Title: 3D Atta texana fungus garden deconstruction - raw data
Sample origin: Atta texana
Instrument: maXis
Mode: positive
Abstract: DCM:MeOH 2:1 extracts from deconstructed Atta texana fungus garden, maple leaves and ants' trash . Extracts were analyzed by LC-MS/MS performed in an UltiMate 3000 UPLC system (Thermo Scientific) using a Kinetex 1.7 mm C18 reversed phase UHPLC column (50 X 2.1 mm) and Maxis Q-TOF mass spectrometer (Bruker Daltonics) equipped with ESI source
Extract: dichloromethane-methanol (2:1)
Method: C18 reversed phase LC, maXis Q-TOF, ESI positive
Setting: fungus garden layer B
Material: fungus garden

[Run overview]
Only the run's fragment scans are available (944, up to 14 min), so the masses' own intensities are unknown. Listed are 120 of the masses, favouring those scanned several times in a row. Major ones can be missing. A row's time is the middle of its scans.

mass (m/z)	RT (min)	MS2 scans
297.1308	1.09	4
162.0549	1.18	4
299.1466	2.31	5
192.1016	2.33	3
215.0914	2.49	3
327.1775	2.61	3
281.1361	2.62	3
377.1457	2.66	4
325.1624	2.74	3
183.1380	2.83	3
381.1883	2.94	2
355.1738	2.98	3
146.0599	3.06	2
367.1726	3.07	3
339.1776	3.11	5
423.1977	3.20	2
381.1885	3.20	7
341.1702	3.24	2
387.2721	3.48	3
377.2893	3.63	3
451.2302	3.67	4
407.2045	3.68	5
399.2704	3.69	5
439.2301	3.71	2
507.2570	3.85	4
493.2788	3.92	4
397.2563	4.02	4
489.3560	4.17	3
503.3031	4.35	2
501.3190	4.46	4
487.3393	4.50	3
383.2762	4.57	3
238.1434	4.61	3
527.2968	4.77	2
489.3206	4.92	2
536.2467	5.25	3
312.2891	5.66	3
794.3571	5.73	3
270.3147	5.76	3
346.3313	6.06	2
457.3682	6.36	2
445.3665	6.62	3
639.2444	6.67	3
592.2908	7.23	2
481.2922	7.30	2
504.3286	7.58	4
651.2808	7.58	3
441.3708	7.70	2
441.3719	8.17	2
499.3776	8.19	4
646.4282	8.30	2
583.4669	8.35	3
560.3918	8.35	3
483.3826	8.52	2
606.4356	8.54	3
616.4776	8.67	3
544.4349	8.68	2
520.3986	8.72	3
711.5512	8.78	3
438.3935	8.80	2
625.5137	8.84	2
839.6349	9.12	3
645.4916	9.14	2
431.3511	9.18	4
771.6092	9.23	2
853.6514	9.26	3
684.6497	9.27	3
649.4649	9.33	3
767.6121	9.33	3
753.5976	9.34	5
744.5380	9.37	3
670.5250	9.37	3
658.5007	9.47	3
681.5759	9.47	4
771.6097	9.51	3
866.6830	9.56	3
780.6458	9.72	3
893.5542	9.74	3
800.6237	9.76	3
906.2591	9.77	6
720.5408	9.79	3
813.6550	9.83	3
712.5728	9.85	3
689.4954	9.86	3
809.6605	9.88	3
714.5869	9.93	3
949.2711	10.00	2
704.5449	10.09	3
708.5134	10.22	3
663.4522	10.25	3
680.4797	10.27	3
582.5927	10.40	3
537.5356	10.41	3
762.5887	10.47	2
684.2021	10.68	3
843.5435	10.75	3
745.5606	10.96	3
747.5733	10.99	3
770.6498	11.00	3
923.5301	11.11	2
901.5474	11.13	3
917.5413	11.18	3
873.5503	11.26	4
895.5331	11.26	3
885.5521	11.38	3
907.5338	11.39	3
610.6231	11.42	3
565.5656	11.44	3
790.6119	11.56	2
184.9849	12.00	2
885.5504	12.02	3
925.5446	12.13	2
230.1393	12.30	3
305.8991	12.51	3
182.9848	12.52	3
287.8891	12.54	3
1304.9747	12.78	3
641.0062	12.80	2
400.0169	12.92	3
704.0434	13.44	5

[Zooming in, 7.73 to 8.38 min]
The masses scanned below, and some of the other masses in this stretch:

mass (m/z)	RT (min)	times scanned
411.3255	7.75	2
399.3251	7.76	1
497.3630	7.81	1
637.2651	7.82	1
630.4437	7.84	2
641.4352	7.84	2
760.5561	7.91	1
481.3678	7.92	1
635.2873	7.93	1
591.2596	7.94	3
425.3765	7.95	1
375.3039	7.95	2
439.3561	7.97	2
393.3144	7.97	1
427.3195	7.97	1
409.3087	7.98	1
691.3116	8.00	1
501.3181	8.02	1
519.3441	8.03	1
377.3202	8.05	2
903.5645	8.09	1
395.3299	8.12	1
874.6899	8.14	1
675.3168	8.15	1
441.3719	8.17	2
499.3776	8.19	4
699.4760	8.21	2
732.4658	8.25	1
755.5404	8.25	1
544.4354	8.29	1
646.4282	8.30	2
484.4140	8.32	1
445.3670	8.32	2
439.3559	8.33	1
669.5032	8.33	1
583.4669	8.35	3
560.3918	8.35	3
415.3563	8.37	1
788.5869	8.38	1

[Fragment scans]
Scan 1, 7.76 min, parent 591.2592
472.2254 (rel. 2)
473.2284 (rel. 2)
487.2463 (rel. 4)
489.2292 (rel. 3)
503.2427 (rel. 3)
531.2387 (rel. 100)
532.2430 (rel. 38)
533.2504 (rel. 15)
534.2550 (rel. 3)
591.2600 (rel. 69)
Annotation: Best ion formula, uncertain: C35H35N4O5+. This scan alone may not settle the call. Estimated probability 0.80.
Annotated peaks:
- m/z 531.2387 C33H31N4O3+ loss of C2H4O2
- m/z 591.2600 precursor

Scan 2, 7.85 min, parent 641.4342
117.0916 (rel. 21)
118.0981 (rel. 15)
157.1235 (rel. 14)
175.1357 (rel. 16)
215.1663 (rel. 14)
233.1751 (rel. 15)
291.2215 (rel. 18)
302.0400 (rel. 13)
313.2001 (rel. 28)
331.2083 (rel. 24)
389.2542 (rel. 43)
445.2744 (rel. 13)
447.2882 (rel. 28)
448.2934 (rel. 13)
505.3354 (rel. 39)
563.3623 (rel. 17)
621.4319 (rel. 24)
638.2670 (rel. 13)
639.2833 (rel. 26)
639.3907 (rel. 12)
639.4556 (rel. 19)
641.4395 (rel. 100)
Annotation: Low-mass fragments fit 118.0981 C4H12N3O+, 117.0916 C6H13O2+. No confident formula. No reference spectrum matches.

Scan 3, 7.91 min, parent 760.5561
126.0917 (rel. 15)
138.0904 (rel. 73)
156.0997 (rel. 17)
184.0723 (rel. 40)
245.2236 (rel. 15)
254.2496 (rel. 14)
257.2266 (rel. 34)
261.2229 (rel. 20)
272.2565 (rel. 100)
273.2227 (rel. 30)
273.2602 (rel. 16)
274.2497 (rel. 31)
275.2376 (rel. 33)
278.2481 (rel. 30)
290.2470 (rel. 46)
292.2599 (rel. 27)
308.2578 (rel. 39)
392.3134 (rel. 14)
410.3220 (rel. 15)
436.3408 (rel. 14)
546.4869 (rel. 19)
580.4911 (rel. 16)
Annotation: Losses from the precursor: C6H12O6 to 580.4911. Low-mass fragments fit 126.0917 C7H12NO+. No confident formula. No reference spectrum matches.

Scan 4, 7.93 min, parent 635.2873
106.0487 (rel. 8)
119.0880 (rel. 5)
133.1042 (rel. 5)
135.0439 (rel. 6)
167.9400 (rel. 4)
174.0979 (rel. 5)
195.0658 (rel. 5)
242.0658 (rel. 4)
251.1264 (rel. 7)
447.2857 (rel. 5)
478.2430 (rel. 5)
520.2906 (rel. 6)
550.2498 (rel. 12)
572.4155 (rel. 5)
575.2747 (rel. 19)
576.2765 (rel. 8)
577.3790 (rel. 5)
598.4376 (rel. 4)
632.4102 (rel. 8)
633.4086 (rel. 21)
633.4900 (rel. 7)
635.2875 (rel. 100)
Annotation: Best ion formula, uncertain: C37H39N4O6+. This scan alone may not settle the call.

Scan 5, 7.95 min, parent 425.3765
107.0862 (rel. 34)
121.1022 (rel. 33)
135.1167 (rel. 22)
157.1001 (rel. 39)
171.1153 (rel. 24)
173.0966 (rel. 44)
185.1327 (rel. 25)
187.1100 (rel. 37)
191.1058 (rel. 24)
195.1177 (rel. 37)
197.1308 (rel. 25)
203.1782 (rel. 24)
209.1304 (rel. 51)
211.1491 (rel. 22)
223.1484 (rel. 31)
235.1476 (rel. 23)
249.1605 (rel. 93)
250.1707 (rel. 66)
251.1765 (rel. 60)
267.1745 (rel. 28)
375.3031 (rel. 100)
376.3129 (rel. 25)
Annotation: Composition C30H49O+; not identified further. This scan alone may not settle the call.

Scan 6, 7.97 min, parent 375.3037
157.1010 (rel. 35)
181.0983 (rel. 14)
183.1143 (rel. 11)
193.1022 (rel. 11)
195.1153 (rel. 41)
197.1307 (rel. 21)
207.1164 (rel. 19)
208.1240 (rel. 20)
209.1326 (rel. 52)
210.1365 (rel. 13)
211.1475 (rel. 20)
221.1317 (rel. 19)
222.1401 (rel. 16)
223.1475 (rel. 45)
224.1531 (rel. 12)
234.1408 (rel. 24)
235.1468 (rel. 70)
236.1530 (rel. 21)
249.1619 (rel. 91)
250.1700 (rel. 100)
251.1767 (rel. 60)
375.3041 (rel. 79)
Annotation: Best ion formula, uncertain: C28H39+. This scan alone may not settle the call.

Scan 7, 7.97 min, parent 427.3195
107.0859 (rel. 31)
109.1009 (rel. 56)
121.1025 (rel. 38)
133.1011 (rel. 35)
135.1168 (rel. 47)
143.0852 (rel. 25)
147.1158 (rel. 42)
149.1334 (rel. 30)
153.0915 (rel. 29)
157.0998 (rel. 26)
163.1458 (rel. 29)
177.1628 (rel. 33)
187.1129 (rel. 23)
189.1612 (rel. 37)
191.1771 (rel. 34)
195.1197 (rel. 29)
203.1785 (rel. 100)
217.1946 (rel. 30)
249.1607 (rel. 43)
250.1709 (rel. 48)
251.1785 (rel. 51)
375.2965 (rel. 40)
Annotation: Composition C28H43O3+; not identified further. This scan alone may not settle the call. Estimated probability 0.94.
Annotated peaks:
- m/z 107.0859 C8H11+
- m/z 109.1009 C8H13+
- m/z 133.1011 C10H13+
- m/z 135.1168 C10H15+
- m/z 143.0852 C11H11+
- m/z 147.1158 C11H15+
- m/z 153.0915 C9H13O2+
- m/z 177.1628 C13H21+
- m/z 203.1785 C15H23+
- m/z 217.1946 C16H25+
- m/z 250.1709 C19H22+•
- m/z 251.1785 C19H23+

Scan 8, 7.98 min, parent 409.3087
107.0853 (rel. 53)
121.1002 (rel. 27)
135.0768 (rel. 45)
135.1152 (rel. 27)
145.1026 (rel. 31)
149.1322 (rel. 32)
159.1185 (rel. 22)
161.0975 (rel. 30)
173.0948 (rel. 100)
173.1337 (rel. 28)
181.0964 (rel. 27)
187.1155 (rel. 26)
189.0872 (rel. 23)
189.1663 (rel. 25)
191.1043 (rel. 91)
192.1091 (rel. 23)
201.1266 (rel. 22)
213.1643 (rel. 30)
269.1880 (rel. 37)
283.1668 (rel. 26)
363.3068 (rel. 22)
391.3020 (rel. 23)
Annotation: Best ion formula, uncertain: C28H41O2+. This scan alone may not settle the call.

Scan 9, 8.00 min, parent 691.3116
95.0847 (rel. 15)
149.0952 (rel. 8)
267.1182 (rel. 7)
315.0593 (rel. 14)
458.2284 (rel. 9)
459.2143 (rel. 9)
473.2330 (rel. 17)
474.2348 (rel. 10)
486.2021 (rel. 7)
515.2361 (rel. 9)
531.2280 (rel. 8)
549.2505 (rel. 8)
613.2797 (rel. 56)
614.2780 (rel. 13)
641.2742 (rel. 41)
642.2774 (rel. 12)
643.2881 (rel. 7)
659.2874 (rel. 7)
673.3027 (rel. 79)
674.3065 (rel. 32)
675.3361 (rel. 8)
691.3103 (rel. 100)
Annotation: Best ion formula, uncertain: C40H43N4O7+. Estimated probability 0.89.
Annotated peaks:
- m/z 95.0847 C7H11+
- m/z 149.0952 C10H13O+
- m/z 267.1182 C9H19N2O7+
- m/z 315.0593 C15H11N2O6+
- m/z 458.2284 C24H32N3O6+
- m/z 486.2021 C28H28N3O5+
- m/z 531.2280 C34H31N2O4+
- m/z 613.2797 C38H37N4O4+ loss of C2H6O3
- m/z 614.2780 C39H38N2O5+•
- m/z 641.2742 C39H37N4O5+
- m/z 643.2881 C39H39N4O5+ loss of CH4O2
- m/z 659.2874 C39H39N4O6+ loss of CH4O
- m/z 673.3027 C40H41N4O6+ loss of H2O
- m/z 691.3103 precursor

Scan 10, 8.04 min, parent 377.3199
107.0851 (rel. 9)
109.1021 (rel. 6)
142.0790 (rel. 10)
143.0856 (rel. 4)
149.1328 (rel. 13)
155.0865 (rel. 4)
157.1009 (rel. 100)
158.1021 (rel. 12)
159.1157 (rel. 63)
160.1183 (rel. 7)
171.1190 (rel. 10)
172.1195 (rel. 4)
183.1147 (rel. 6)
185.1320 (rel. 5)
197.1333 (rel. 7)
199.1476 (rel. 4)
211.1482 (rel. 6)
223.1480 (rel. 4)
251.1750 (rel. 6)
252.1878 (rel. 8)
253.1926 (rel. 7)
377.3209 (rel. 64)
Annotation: Composition C28H41+; not identified further. This scan alone may not settle the call. Estimated probability 0.90.
Annotated peaks:
- m/z 107.0851 C8H11+
- m/z 149.1328 C11H17+
- m/z 157.1009 C12H13+
- m/z 185.1320 C14H17+
- m/z 197.1333 C15H17+
- m/z 199.1476 C15H19+
- m/z 211.1482 C16H19+
- m/z 223.1480 C17H19+
- m/z 377.3209 precursor

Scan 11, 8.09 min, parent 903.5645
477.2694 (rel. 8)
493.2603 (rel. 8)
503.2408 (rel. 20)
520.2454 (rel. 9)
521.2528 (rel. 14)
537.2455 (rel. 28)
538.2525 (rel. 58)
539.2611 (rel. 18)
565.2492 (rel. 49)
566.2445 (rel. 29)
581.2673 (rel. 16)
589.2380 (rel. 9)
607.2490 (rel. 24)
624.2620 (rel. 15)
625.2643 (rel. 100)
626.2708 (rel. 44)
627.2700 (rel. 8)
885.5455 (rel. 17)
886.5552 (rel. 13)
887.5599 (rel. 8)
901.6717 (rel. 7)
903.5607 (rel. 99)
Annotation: Best ion formula, uncertain: C55H75N4O7+. Another ion of the same compound would help confirm this. Estimated probability 0.58.
Annotated peaks:
- m/z 477.2694 C24H37N4O6+
- m/z 537.2455 C29H35N3O7+•
- m/z 538.2525 C29H36N3O7+
- m/z 539.2611 C29H37N3O7+•
- m/z 625.2643 C35H37N4O7+
- m/z 626.2708 C35H38N4O7+•
- m/z 886.5552 C55H74N4O6+•
- m/z 903.5607 precursor

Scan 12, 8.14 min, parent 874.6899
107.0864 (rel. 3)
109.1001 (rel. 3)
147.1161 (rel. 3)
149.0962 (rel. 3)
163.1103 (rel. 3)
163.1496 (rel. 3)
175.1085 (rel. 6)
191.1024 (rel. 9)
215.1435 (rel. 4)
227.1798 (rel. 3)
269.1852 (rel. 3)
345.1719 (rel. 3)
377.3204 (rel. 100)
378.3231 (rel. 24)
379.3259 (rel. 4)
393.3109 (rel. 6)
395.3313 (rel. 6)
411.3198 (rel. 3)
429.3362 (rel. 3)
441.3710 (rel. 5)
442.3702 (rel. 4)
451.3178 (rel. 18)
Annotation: Best ion formula, uncertain: C56H92NO6+.
Annotated peaks:
- m/z 377.3204 C28H41+
- m/z 395.3313 C28H43O+
- m/z 441.3710 C30H49O2+

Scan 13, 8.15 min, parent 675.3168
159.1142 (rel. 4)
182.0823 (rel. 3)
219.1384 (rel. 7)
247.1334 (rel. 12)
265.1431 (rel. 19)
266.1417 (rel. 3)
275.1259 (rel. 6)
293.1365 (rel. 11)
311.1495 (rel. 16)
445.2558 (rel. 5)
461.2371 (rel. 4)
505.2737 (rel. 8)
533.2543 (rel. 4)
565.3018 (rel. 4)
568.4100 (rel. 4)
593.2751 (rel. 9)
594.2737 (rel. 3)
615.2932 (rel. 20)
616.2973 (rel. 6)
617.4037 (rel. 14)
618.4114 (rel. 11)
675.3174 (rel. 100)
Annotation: Best ion formula, uncertain: C40H43N4O6+. This scan alone may not settle the call. Estimated probability 0.70.
Annotated peaks:
- m/z 219.1384 C14H19O2+
- m/z 247.1334 C15H19O3+
- m/z 265.1431 C15H21O4+
- m/z 266.1417 C17H18N2O+•
- m/z 275.1259 C14H17N3O3+•
- m/z 461.2371 C23H33N4O6+
- m/z 505.2737 C35H37O3+
- m/z 533.2543 C33H33N4O3+
- m/z 593.2751 C35H37N4O5+ loss of C5H6O
- m/z 594.2737 C39H36N3O3+
- m/z 615.2932 C38H39N4O4+ loss of C2H4O2
- m/z 675.3174 precursor

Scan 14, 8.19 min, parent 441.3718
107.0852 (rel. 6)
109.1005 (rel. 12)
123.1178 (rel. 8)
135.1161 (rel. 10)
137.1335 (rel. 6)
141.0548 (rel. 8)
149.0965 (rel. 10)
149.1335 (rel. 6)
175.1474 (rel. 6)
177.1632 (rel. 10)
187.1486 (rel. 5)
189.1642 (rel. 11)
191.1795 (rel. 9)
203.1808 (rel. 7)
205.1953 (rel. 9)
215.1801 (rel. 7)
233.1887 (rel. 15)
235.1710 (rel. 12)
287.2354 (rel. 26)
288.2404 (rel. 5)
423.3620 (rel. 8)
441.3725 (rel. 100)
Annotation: Likely 11-oxo-alpha-amyrin, CC1CCC2(C)CCC3(C)C(=CC(=O)C4C5(C)CCC(O)C(C)(C)C5CCC43C)C2C1C (C30H48O2, [M+H]+). Estimated probability 0.71.
Possible structures for C30H48O2 [M+H]+ (probability):
- 0.71 11-oxo-alpha-amyrin, CC1CCC2(C)CCC3(C)C(=CC(=O)C4C5(C)CCC(O)C(C)(C)C5CCC43C)C2C1C
- 0.16 11-oxo-beta-amyrin, CC1(C)CCC2(C)CCC3(C)C(=CC(=O)C4C5(C)CCC(O)C(C)(C)C5CCC43C)C2C1
- 0.13 none of these
Annotated peaks:
- m/z 107.0852 C8H11+
- m/z 109.1005 C8H13+
- m/z 135.1161 C10H15+
- m/z 149.0965 C10H13O+
- m/z 175.1474 C13H19+
- m/z 177.1632 C13H21+
- m/z 187.1486 C14H19+
- m/z 189.1642 C14H21+
- m/z 191.1795 C14H23+
- m/z 205.1953 C15H25+
- m/z 215.1801 C16H23+
- m/z 233.1887 C16H25O+
- m/z 287.2354 C20H31O+
- m/z 423.3620 C30H47O+ loss of H2O
- m/z 441.3725 precursor

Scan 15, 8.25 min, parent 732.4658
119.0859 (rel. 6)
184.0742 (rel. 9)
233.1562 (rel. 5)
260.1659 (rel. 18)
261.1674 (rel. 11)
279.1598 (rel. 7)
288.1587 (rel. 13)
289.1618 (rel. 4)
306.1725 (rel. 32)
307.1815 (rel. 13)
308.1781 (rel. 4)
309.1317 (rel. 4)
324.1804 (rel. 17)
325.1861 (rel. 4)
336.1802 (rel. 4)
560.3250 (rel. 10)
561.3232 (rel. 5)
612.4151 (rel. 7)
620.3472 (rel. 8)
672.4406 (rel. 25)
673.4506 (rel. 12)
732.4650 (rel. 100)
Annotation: Low-mass fragments fit 119.0859 C9H11+. No confident formula. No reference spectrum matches.

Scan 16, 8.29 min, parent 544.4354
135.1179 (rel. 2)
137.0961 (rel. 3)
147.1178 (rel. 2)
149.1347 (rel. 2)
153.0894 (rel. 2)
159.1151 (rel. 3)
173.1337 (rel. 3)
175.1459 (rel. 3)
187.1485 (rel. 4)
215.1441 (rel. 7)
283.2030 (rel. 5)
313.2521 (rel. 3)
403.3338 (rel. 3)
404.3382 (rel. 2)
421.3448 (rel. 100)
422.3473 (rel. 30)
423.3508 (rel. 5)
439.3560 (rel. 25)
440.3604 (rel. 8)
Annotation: Ion C34H58NO4+, likely [M+NH4]+ of C34H54O4; structure open. Some main peaks are unassigned, so the spectrum may be mixed.

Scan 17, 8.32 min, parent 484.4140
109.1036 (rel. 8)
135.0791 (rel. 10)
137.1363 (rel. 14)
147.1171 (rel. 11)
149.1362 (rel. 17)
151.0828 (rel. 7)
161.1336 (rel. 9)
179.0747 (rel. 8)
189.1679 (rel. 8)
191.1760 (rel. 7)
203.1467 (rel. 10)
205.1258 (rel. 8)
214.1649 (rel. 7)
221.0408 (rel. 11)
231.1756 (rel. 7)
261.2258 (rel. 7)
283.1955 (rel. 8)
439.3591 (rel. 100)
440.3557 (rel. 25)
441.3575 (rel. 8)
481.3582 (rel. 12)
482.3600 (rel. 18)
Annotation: Best ion formula, uncertain: C32H54NO2+.

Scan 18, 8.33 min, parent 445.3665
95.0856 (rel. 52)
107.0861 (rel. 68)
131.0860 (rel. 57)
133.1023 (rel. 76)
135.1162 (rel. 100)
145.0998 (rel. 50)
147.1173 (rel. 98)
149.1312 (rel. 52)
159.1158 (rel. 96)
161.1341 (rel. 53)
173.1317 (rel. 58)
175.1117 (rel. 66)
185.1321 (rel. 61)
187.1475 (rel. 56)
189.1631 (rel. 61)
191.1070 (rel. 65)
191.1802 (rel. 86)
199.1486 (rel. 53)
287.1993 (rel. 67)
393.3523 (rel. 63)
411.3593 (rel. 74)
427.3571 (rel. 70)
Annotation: Ion C29H49O3+, likely [M+H]+ of C29H48O3; structure open. Estimated probability 0.77.
Annotated peaks:
- m/z 95.0856 C7H11+
- m/z 107.0861 C8H11+
- m/z 131.0860 C10H11+
- m/z 135.1162 C10H15+
- m/z 147.1173 C11H15+
- m/z 159.1158 C12H15+
- m/z 173.1317 C13H17+
- m/z 175.1117 C12H15O+
- m/z 185.1321 C14H17+
- m/z 187.1475 C14H19+
- m/z 189.1631 C14H21+
- m/z 191.1070 C12H15O2+
- m/z 191.1802 C14H23+
- m/z 199.1486 C15H19+
- m/z 287.1993 C19H27O2+
- m/z 427.3571 C29H47O2+ loss of H2O

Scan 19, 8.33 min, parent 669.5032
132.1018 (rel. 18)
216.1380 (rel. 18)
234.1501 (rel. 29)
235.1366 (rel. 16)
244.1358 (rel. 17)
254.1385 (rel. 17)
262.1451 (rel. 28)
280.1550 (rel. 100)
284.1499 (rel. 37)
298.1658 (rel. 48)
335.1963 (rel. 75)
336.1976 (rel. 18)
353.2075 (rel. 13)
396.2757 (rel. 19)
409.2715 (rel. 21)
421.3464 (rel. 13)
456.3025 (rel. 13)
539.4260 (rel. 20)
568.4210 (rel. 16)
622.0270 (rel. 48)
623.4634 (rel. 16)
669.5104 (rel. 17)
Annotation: Losses from the precursor: C2H6O to 623.4634. Low-mass fragments fit 132.1018 C6H14NO2+. No confident formula. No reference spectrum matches.

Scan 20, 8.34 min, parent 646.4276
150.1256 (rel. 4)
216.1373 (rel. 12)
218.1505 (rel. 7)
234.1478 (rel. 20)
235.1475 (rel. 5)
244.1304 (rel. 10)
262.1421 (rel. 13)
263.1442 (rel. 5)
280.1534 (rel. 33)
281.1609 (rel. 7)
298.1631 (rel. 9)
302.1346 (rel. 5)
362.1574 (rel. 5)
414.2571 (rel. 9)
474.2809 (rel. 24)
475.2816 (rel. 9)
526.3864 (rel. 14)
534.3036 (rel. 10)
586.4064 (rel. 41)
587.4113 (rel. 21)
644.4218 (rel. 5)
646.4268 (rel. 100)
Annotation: Best ion formula, uncertain: C35H61NNaO8+. Estimated probability 0.69.
Annotated peaks:
- m/z 150.1256 C8H17NNa+
- m/z 216.1373 C14H18NO+
- m/z 218.1505 C12H21NNaO+
- m/z 234.1478 C14H20NO2+
- m/z 235.1475 C18H19+
- m/z 244.1304 C13H19NNaO2+
- m/z 262.1421 C13H21NNaO3+
- m/z 280.1534 C15H22NO4+
- m/z 302.1346 C15H21NNaO4+
- m/z 362.1574 C17H25NNaO6+
- m/z 474.2809 C25H41NNaO6+
- m/z 534.3036 C27H45NNaO8+
- m/z 586.4064 C33H57NNaO6+ loss of C2H4O2

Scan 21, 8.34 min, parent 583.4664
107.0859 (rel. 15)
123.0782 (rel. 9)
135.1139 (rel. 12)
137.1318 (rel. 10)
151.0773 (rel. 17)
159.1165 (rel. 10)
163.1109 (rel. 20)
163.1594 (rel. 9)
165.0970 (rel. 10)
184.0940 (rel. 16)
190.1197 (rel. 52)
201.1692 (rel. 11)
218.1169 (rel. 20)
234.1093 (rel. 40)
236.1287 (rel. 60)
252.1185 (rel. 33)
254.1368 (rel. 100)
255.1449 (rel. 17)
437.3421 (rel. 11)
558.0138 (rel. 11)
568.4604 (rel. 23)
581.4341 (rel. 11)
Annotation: Low-mass fragments fit 159.1165 C12H15+, 137.1318 C10H17+, 107.0859 C8H11+. No confident formula. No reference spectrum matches.

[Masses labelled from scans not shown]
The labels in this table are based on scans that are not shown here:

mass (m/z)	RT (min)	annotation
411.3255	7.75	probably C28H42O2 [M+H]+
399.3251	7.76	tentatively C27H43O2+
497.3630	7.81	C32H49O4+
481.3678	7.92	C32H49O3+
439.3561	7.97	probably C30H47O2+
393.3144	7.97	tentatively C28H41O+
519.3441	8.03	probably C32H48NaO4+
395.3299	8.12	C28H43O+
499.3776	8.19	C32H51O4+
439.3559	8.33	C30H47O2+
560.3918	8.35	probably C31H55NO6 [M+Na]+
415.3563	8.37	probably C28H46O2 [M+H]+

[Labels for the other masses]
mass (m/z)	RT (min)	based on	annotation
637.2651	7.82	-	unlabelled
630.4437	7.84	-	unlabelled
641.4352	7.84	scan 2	unlabelled
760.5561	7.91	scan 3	unlabelled
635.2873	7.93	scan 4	tentatively C37H39N4O6+
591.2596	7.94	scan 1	tentatively C35H35N4O5+
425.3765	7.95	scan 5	probably C30H49O+
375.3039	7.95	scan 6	tentatively C28H39+
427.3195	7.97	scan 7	probably C28H43O3+
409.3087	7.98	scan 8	tentatively C28H41O2+
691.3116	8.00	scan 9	tentatively C40H43N4O7+
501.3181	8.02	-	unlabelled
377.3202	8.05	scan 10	probably C28H41+
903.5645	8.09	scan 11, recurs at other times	tentatively C55H75N4O7+ (perhaps background, or a peak's tail)
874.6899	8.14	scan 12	tentatively C56H92NO6+
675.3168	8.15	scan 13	tentatively C40H43N4O6+
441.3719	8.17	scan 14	likely 11-oxo-alpha-amyrin, C30H48O2 [M+H]+
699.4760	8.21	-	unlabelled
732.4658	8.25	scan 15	unlabelled
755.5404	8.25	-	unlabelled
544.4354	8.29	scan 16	probably C34H54O4 [M+NH4]+ (the spectrum may be mixed)
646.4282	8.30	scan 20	tentatively C35H61NNaO8+
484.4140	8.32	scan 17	tentatively C32H54NO2+
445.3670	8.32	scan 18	probably C29H48O3 [M+H]+
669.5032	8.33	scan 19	unlabelled
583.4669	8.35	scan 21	unlabelled
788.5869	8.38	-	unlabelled